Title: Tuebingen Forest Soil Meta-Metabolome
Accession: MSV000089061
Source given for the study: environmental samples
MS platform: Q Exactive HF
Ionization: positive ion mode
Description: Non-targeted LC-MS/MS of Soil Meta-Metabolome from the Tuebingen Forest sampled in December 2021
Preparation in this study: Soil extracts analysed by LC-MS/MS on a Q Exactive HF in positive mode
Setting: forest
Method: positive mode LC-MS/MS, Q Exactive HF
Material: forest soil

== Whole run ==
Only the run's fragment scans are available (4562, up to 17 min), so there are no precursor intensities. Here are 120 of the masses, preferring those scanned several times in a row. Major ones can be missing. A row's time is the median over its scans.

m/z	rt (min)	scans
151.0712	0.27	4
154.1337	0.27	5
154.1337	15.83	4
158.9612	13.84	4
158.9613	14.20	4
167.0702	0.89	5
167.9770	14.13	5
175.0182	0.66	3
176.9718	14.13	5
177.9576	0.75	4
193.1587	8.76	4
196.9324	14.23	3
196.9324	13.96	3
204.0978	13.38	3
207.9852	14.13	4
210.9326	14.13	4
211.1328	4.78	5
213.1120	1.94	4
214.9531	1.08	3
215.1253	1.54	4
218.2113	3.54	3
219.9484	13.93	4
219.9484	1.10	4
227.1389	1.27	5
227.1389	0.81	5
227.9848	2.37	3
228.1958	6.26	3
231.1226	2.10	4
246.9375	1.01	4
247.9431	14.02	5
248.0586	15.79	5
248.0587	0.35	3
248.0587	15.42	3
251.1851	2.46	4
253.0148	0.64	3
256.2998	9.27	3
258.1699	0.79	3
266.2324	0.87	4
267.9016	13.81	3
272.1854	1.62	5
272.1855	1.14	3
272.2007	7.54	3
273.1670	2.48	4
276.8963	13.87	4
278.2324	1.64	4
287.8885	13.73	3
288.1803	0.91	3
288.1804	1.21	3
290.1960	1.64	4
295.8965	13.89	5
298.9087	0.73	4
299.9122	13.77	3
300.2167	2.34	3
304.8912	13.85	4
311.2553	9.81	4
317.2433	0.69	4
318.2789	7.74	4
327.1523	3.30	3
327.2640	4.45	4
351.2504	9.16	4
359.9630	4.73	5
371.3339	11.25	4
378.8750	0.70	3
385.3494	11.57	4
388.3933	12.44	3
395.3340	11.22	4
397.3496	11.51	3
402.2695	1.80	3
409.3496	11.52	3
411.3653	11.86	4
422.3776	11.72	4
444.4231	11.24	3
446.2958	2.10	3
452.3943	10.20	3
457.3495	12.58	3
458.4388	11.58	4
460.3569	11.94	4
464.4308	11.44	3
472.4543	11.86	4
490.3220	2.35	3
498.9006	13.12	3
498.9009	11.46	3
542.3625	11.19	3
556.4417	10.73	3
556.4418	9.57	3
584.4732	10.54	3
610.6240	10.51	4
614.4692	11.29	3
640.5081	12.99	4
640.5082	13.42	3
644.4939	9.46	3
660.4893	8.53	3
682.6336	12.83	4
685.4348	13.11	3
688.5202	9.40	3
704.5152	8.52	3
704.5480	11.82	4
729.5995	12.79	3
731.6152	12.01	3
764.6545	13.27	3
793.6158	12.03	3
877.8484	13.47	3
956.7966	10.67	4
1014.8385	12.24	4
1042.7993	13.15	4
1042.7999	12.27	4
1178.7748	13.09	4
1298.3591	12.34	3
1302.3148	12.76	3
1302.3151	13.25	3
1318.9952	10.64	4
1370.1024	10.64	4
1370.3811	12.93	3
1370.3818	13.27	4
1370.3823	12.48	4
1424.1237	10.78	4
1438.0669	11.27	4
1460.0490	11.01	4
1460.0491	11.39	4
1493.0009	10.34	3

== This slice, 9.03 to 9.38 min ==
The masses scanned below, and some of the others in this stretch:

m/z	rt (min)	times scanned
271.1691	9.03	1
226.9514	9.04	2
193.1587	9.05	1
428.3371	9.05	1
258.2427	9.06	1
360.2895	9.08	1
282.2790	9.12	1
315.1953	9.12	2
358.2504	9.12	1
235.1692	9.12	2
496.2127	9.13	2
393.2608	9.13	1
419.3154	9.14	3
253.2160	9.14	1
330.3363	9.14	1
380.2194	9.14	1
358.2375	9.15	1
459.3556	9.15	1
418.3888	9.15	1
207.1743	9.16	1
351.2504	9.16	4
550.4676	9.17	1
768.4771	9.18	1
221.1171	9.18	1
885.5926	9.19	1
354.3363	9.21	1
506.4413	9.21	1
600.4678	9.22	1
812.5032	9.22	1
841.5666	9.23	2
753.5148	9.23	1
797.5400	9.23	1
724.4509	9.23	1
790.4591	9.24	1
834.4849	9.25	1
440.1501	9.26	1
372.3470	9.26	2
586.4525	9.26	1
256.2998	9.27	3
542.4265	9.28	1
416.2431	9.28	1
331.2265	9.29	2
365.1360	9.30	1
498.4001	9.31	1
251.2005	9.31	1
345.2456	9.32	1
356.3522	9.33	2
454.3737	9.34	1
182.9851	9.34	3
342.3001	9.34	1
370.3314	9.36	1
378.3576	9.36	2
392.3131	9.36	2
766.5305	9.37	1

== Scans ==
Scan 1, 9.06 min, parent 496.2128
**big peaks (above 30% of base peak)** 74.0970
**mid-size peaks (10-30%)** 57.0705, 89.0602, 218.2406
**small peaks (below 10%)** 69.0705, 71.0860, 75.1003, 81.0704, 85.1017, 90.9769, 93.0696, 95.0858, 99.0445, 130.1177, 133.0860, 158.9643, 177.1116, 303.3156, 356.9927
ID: Small ions: 133.0860 C6H13O3+, 89.0602 C4H9O2+, 74.0970 C4H12N+, 71.0860 C5H11+, 57.0705 C4H9+. Tentative formulas, best first: C19H34N3O12+ 0.28. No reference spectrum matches.

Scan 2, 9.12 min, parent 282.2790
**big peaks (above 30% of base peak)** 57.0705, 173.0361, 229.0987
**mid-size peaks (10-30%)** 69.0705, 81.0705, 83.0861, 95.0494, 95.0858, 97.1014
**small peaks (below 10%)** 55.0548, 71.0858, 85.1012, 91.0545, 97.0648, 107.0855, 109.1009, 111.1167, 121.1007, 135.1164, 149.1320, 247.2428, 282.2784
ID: Composition C18H36NO+; not identified further. Estimated probability 0.98.
Peaks: 282.2784 = C18H36NO+ precursor | 247.2428 = C18H31+ | 149.1320 = C11H17+ | 135.1164 = C10H15+ | 121.1007 = C9H13+ | 111.1167 = C8H15+ | 109.1009 = C8H13+ | 107.0855 = C8H11+ | 97.1014 = C7H13+ | 97.0648 = C6H9O+ | 95.0858 = C7H11+ | 95.0494 = C6H7O+ | 91.0545 = C7H7+ | 85.1012 = C6H13+ | 83.0861 = C6H11+ | 81.0705 = C6H9+ | 71.0858 = C5H11+ | 69.0705 = C5H9+ | 57.0705 = C4H9+ | 55.0548 = C4H7+

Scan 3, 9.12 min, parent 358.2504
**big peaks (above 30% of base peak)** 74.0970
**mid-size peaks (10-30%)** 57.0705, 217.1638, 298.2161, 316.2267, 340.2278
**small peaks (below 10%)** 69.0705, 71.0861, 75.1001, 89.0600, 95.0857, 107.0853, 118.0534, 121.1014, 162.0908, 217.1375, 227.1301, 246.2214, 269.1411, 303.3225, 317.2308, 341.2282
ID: Small ions: 74.0970 C4H12N+, 57.0705 C4H9+. Tentative formulas, best first: C19H37NO3P+ 0.11. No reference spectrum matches.

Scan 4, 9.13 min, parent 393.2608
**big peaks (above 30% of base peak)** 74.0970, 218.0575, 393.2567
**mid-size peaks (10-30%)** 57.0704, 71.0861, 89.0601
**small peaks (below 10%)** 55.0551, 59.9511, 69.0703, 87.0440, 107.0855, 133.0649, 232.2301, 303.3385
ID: Tentative composition C21H38NaO5+. This ion alone may not settle the call. Much of the strong signal is not assigned to this ion.

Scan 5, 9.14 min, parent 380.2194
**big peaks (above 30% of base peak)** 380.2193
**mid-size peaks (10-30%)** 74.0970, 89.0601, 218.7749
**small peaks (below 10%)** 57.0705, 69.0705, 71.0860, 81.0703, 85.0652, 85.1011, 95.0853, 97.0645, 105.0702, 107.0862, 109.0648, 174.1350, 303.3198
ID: C22H31NNaO3+; most likely C22H31NO3 as [M+Na]+. No structure assigned. This ion alone may not settle the call. Estimated probability 0.74.
Peaks: 380.2193 = C22H31NNaO3+ precursor | 109.0648 = C7H9O+ | 107.0862 = C8H11+ | 105.0702 = C8H9+ | 97.0645 = C6H9O+ | 95.0853 = C7H11+ | 85.1011 = C6H13+ | 85.0652 = C5H9O+ | 81.0703 = C6H9+ | 74.0970 = C4H12N+ | 71.0860 = C5H11+ | 69.0705 = C5H9+ | 57.0705 = C4H9+

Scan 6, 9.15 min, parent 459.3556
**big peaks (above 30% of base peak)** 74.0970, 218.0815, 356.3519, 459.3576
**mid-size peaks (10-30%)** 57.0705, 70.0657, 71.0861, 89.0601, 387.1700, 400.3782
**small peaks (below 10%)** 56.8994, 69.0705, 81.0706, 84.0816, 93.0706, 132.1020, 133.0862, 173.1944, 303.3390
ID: Small ions: 133.0862 C6H13O3+, 132.1020 C6H14NO2+, 93.0706 C7H9+, 89.0601 C4H9O2+, 81.0706 C6H9+, 74.0970 C4H12N+, 71.0861 C5H11+, 70.0657 C4H8N+, 69.0705 C5H9+, 57.0705 C4H9+. No formula scored well. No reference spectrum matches.

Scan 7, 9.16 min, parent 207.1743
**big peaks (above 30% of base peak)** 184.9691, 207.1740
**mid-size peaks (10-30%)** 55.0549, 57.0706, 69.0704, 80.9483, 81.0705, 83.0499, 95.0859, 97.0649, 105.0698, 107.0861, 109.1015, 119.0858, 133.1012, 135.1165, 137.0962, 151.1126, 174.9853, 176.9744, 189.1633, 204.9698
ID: Composition C14H23O+; not identified further. This scan alone may not settle the call. Estimated probability 0.98.
Peaks: 207.1740 = C14H23O+ precursor | 151.1126 = C10H15O+ | 137.0962 = C9H13O+ | 135.1165 = C10H15+ | 133.1012 = C10H13+ | 119.0858 = C9H11+ | 109.1015 = C8H13+ | 107.0861 = C8H11+ | 105.0698 = C8H9+ | 97.0649 = C6H9O+ | 95.0859 = C7H11+ | 83.0499 = C5H7O+ | 81.0705 = C6H9+ | 69.0704 = C5H9+ | 57.0706 = C4H9+ | 55.0549 = C4H7+

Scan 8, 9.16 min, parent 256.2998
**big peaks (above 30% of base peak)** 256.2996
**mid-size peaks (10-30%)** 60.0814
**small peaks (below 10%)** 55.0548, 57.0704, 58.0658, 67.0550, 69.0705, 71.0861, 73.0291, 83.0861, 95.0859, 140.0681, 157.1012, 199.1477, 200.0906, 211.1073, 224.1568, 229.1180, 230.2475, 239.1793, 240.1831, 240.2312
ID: Composition C17H38N+; not identified further.

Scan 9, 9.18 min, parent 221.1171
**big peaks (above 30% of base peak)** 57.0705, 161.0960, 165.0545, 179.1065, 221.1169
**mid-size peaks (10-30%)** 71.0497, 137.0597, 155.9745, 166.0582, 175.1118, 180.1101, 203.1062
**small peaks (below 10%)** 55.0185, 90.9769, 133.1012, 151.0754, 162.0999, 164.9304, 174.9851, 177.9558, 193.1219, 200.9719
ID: C13H17O3+; most likely C13H16O3 as [M+H]+. No structure assigned. Estimated probability 0.77.
Peaks: 221.1169 = C13H17O3+ precursor | 179.1065 = C11H15O2+ | 175.1118 = C12H15O+ | 165.0545 = C9H9O3+ | 161.0960 = C11H13O+ | 151.0754 = C9H11O2+ | 137.0597 = C8H9O2+ | 133.1012 = C10H13+ | 71.0497 = C4H7O+ | 57.0705 = C4H9+ | 55.0185 = C3H3O+
Ranked candidates for C13H16O3 [M+H]+: 1-(5-Acetyl-2-hydroxyphenyl)-3-methylbutan-1-one, CC(=O)c1ccc(O)c(C(=O)CC(C)C)c1 0.10 | 7-tert-butyl-1-oxaspiro[4.5]deca-6,9-diene-2,8-dione, CC(C)(C)C1=CC2(C=CC1=O)CCC(=O)O2 0.03 | none of these 0.87

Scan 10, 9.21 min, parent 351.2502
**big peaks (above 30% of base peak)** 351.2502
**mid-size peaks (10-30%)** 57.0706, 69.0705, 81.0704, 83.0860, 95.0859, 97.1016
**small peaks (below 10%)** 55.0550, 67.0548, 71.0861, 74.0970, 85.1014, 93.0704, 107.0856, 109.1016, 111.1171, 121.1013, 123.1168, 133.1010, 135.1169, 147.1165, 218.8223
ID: Tentative composition C19H36NaO4+. Estimated probability 0.78.
Peaks: 351.2502 = C19H36NaO4+ precursor | 147.1165 = C11H15+ | 135.1169 = C10H15+ | 133.1010 = C10H13+ | 123.1168 = C9H15+ | 121.1013 = C9H13+ | 111.1171 = C8H15+ | 109.1016 = C8H13+ | 107.0856 = C8H11+ | 97.1016 = C7H13+ | 95.0859 = C7H11+ | 93.0704 = C7H9+ | 85.1014 = C6H13+ | 83.0860 = C6H11+ | 81.0704 = C6H9+ | 71.0861 = C5H11+ | 69.0705 = C5H9+ | 67.0548 = C5H7+ | 57.0706 = C4H9+ | 55.0550 = C4H7+

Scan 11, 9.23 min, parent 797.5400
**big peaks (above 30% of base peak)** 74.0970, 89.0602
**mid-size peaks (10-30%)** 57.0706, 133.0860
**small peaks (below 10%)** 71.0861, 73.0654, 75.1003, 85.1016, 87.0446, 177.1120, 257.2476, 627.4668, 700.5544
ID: Small ions: 133.0860 C6H13O3+, 89.0602 C4H9O2+, 74.0970 C4H12N+, 71.0861 C5H11+. No formula scored well. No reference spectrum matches.

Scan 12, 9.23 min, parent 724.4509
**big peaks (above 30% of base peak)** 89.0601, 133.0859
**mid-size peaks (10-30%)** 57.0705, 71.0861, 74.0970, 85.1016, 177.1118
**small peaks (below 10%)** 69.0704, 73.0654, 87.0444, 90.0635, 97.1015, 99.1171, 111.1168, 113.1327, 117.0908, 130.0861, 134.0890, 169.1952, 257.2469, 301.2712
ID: [M+NH4]+ of C32H66O14S; a weak lead is CCCCCCCCCCCCOCCOCCOCCOCCOCCOCCOCCOCCOCCOCCOS(=O)(=O)O or something close to it. Estimated probability 0.61. Likely class: Organic sulfuric acids and derivatives.
Peaks: 177.1118 = C8H17O4+ | 133.0859 = C6H13O3+ | 117.0908 = C6H13O2+ | 89.0601 = C4H9O2+ | 87.0444 = C4H7O2+ | 85.1016 = C6H13+ | 73.0654 = C4H9O+ | 71.0861 = C5H11+ | 57.0705 = C4H9+

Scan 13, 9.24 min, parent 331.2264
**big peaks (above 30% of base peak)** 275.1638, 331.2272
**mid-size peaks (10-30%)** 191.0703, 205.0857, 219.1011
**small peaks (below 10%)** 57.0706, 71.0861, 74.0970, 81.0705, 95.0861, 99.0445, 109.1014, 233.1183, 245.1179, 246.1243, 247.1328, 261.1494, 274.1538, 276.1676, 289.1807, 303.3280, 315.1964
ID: C21H31O3+; most likely C21H30O3 as [M+H]+. No structure assigned. Estimated probability 0.84.
Peaks: 331.2272 = C21H31O3+ precursor | 315.1964 = C20H27O3+ | 289.1807 = C18H25O3+ | 261.1494 = C16H21O3+ | 247.1328 = C15H19O3+ | 245.1179 = C15H17O3+ | 233.1183 = C14H17O3+ | 205.0857 = C12H13O3+ | 191.0703 = C11H11O3+ | 109.1014 = C8H13+ | 99.0445 = C5H7O2+ | 95.0861 = C7H11+ | 81.0705 = C6H9+ | 71.0861 = C5H11+ | 57.0706 = C4H9+

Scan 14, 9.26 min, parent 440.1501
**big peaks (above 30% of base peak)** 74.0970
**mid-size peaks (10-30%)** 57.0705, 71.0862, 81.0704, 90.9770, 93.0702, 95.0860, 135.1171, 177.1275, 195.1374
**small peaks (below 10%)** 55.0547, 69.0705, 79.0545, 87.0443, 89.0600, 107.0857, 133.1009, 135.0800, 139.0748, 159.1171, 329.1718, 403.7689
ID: Small ions: 159.1171 C12H15+, 135.1171 C10H15+, 107.0857 C8H11+, 95.0860 C7H11+, 93.0702 C7H9+, 89.0600 C4H9O2+, 87.0443 C4H7O2+, 81.0704 C6H9+, 79.0545 C6H7+, 74.0970 C4H12N+, 71.0862 C5H11+, 69.0705 C5H9+. Tentative formulas, best first: C15H26N3O12+ 0.10. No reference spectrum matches.

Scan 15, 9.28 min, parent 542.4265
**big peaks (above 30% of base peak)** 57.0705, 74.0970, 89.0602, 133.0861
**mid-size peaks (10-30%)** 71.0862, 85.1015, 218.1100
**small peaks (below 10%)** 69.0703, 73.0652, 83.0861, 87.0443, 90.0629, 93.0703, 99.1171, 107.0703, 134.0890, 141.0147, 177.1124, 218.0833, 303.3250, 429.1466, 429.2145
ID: Tentative composition C27H60NO9+. Estimated probability 0.80. Likely class: Organooxygen compounds.
Peaks: 177.1124 = C8H17O4+ | 133.0861 = C6H13O3+ | 99.1171 = C7H15+ | 93.0703 = C7H9+ | 89.0602 = C4H9O2+ | 87.0443 = C4H7O2+ | 85.1015 = C6H13+ | 73.0652 = C4H9O+ | 71.0862 = C5H11+ | 57.0705 = C4H9+

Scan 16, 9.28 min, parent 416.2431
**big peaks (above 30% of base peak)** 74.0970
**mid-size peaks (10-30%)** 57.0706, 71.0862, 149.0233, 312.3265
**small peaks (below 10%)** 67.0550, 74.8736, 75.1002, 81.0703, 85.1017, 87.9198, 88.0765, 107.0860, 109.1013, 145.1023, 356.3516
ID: Small ions: 85.1017 C6H13+, 74.0970 C4H12N+. Tentative formulas, best first: C24H34NO5+ 0.38. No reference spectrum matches.

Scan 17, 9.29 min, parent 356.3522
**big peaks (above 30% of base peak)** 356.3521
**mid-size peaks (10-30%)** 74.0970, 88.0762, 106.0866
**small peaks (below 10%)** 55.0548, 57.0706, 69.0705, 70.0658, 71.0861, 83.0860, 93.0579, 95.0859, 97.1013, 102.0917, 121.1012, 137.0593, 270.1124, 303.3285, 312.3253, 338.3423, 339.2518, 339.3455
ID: [M+H]+ of C22H45NO2; a weak lead is n-oleyldiethanolamine, CCCCCCCCC=CCCCCCCCCN(CCO)CCO or something close to it. Estimated probability 0.69.
Peaks: 356.3521 = C22H46NO2+ precursor | 338.3423 = C22H44NO+ | 121.1012 = C9H13+ | 106.0866 = C4H12NO2+ | 102.0917 = C5H12NO+ | 97.1013 = C7H13+ | 95.0859 = C7H11+ | 88.0762 = C4H10NO+ | 83.0860 = C6H11+ | 74.0970 = C4H12N+ | 71.0861 = C5H11+ | 70.0658 = C4H8N+ | 69.0705 = C5H9+ | 57.0706 = C4H9+ | 55.0548 = C4H7+

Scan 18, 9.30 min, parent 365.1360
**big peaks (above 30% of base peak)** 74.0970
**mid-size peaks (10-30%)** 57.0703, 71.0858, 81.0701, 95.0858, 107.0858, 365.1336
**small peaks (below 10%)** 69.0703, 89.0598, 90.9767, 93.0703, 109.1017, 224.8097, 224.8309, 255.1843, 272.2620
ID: Small ions: 109.1017 C8H13+, 107.0858 C8H11+, 95.0858 C7H11+, 93.0703 C7H9+, 89.0598 C4H9O2+, 81.0701 C6H9+, 74.0970 C4H12N+, 71.0858 C5H11+, 69.0703 C5H9+, 57.0703 C4H9+. No formula scored well. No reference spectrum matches.

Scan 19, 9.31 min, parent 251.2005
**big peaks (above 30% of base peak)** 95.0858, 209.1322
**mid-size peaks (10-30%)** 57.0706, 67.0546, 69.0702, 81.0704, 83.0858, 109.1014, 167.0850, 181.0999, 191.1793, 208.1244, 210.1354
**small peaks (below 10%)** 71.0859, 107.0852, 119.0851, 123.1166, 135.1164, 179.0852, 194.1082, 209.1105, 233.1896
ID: C16H27O2+; most likely C16H26O2 as [M+H]+. No structure assigned. Estimated probability 0.79.
Peaks: 191.1793 = C14H23+ | 135.1164 = C10H15+ | 123.1166 = C9H15+ | 119.0851 = C9H11+ | 109.1014 = C8H13+ | 107.0852 = C8H11+ | 95.0858 = C7H11+ | 83.0858 = C6H11+ | 81.0704 = C6H9+ | 71.0859 = C5H11+ | 69.0702 = C5H9+ | 67.0546 = C5H7+ | 57.0706 = C4H9+

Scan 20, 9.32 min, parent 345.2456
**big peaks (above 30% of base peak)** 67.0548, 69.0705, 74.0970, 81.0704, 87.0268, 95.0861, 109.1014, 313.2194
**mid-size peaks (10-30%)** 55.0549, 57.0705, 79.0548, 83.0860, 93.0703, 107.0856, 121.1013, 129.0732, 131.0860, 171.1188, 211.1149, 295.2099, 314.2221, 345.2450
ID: Mass differences fit CH4O to 313.2194. Small ions: 131.0860 C10H11+, 121.1013 C9H13+, 109.1014 C8H13+, 107.0856 C8H11+, 95.0861 C7H11+, 93.0703 C7H9+, 83.0860 C6H11+, 81.0704 C6H9+, 79.0548 C6H7+, 74.0970 C4H12N+, 69.0705 C5H9+, 67.0548 C5H7+. No formula scored well. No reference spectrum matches.

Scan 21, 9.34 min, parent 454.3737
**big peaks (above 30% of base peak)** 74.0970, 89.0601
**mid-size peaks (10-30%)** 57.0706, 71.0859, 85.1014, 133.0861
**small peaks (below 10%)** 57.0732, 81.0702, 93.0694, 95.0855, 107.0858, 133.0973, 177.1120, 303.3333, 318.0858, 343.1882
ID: Tentative composition C23H52NO7+. Estimated probability 0.78.
Peaks: 177.1120 = C8H17O4+ | 133.0861 = C6H13O3+ | 107.0858 = C8H11+ | 95.0855 = C7H11+ | 93.0694 = C7H9+ | 89.0601 = C4H9O2+ | 85.1014 = C6H13+ | 81.0702 = C6H9+ | 71.0859 = C5H11+ | 57.0706 = C4H9+

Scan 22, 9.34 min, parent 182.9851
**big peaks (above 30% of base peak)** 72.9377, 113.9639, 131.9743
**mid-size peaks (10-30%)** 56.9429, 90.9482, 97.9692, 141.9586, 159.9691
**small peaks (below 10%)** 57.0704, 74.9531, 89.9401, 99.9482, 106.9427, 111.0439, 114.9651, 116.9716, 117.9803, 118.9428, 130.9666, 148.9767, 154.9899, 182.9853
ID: Likely inorganic or metal-containing ion. Estimated probability 0.80.

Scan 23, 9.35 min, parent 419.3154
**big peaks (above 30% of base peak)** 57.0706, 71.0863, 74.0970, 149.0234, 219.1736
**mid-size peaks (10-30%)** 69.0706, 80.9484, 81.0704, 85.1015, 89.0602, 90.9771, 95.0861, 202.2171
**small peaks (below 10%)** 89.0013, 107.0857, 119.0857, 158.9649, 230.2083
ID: C26H43O4+; most likely C26H42O4 as [M+H]+. No structure assigned. Estimated probability 0.95. Likely class: Benzene and substituted derivatives.
Peaks: 149.0234 = C8H5O3+ | 119.0857 = C9H11+ | 107.0857 = C8H11+ | 95.0861 = C7H11+ | 85.1015 = C6H13+ | 81.0704 = C6H9+ | 71.0863 = C5H11+ | 69.0706 = C5H9+ | 57.0706 = C4H9+

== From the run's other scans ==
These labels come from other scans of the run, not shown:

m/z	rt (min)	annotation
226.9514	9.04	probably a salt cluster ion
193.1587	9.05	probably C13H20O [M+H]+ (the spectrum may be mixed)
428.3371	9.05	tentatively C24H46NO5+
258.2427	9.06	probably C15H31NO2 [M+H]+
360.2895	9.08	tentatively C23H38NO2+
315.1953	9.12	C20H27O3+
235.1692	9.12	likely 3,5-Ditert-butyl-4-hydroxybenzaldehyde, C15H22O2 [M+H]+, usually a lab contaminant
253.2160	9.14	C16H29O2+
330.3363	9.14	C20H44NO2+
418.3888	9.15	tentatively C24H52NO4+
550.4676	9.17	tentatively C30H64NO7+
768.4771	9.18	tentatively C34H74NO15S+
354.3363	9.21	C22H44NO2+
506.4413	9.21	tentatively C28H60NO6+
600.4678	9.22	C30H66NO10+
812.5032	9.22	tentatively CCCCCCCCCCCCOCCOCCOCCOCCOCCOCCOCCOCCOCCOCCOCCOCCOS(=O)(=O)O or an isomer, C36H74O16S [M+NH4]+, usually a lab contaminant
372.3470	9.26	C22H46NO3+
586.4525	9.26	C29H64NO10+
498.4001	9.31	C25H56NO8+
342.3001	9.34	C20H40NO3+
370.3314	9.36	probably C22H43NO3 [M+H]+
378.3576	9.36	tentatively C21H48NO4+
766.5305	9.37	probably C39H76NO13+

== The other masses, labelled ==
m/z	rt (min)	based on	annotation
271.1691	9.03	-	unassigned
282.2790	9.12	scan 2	C18H36NO+
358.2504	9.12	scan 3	unassigned
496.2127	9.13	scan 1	unassigned
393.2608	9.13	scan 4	tentatively C21H38NaO5+ (the spectrum may be mixed)
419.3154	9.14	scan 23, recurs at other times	probably C26H42O4 [M+H]+ (perhaps background, or a peak's tail)
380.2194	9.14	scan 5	probably C22H31NO3 [M+Na]+
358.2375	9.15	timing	probably [M+H]+ of the molecule that gives 380.2194 (C22H31NO3)
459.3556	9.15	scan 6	unassigned
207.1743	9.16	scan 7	probably C14H23O+
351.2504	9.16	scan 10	tentatively C19H36NaO4+
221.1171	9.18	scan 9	probably C13H16O3 [M+H]+
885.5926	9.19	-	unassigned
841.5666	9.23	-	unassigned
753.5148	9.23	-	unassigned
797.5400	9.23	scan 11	unassigned
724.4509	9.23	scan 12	tentatively CCCCCCCCCCCCOCCOCCOCCOCCOCCOCCOCCOCCOCCOCCOS(=O)(=O)O or an isomer, C32H66O14S [M+NH4]+, usually a lab contaminant
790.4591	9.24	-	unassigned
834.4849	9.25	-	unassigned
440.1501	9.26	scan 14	unassigned
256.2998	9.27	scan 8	probably C17H38N+
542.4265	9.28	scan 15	tentatively C27H60NO9+
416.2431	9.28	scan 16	unassigned
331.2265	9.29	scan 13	probably C21H30O3 [M+H]+
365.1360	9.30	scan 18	unassigned
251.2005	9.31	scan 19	probably C16H26O2 [M+H]+
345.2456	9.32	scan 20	unassigned
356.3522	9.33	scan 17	tentatively n-oleyldiethanolamine or an isomer, C22H45NO2 [M+H]+, usually a lab contaminant
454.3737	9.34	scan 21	tentatively C23H52NO7+
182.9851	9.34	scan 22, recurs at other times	probably an inorganic or metal-containing ion (perhaps background, or a peak's tail)
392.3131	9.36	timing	probably [M+Na]+ of the molecule that gives 370.3314 (C22H43NO3)

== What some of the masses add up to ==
- At 9.14 min, 2 masses probably come from one molecule, C22H31NO3: 380.2194 [M+Na]+ and 358.2375 [M+H]+.
- At 9.36 min, 2 masses probably come from one molecule, C22H43NO3: 370.3314 [M+H]+ and 392.3131 [M+Na]+.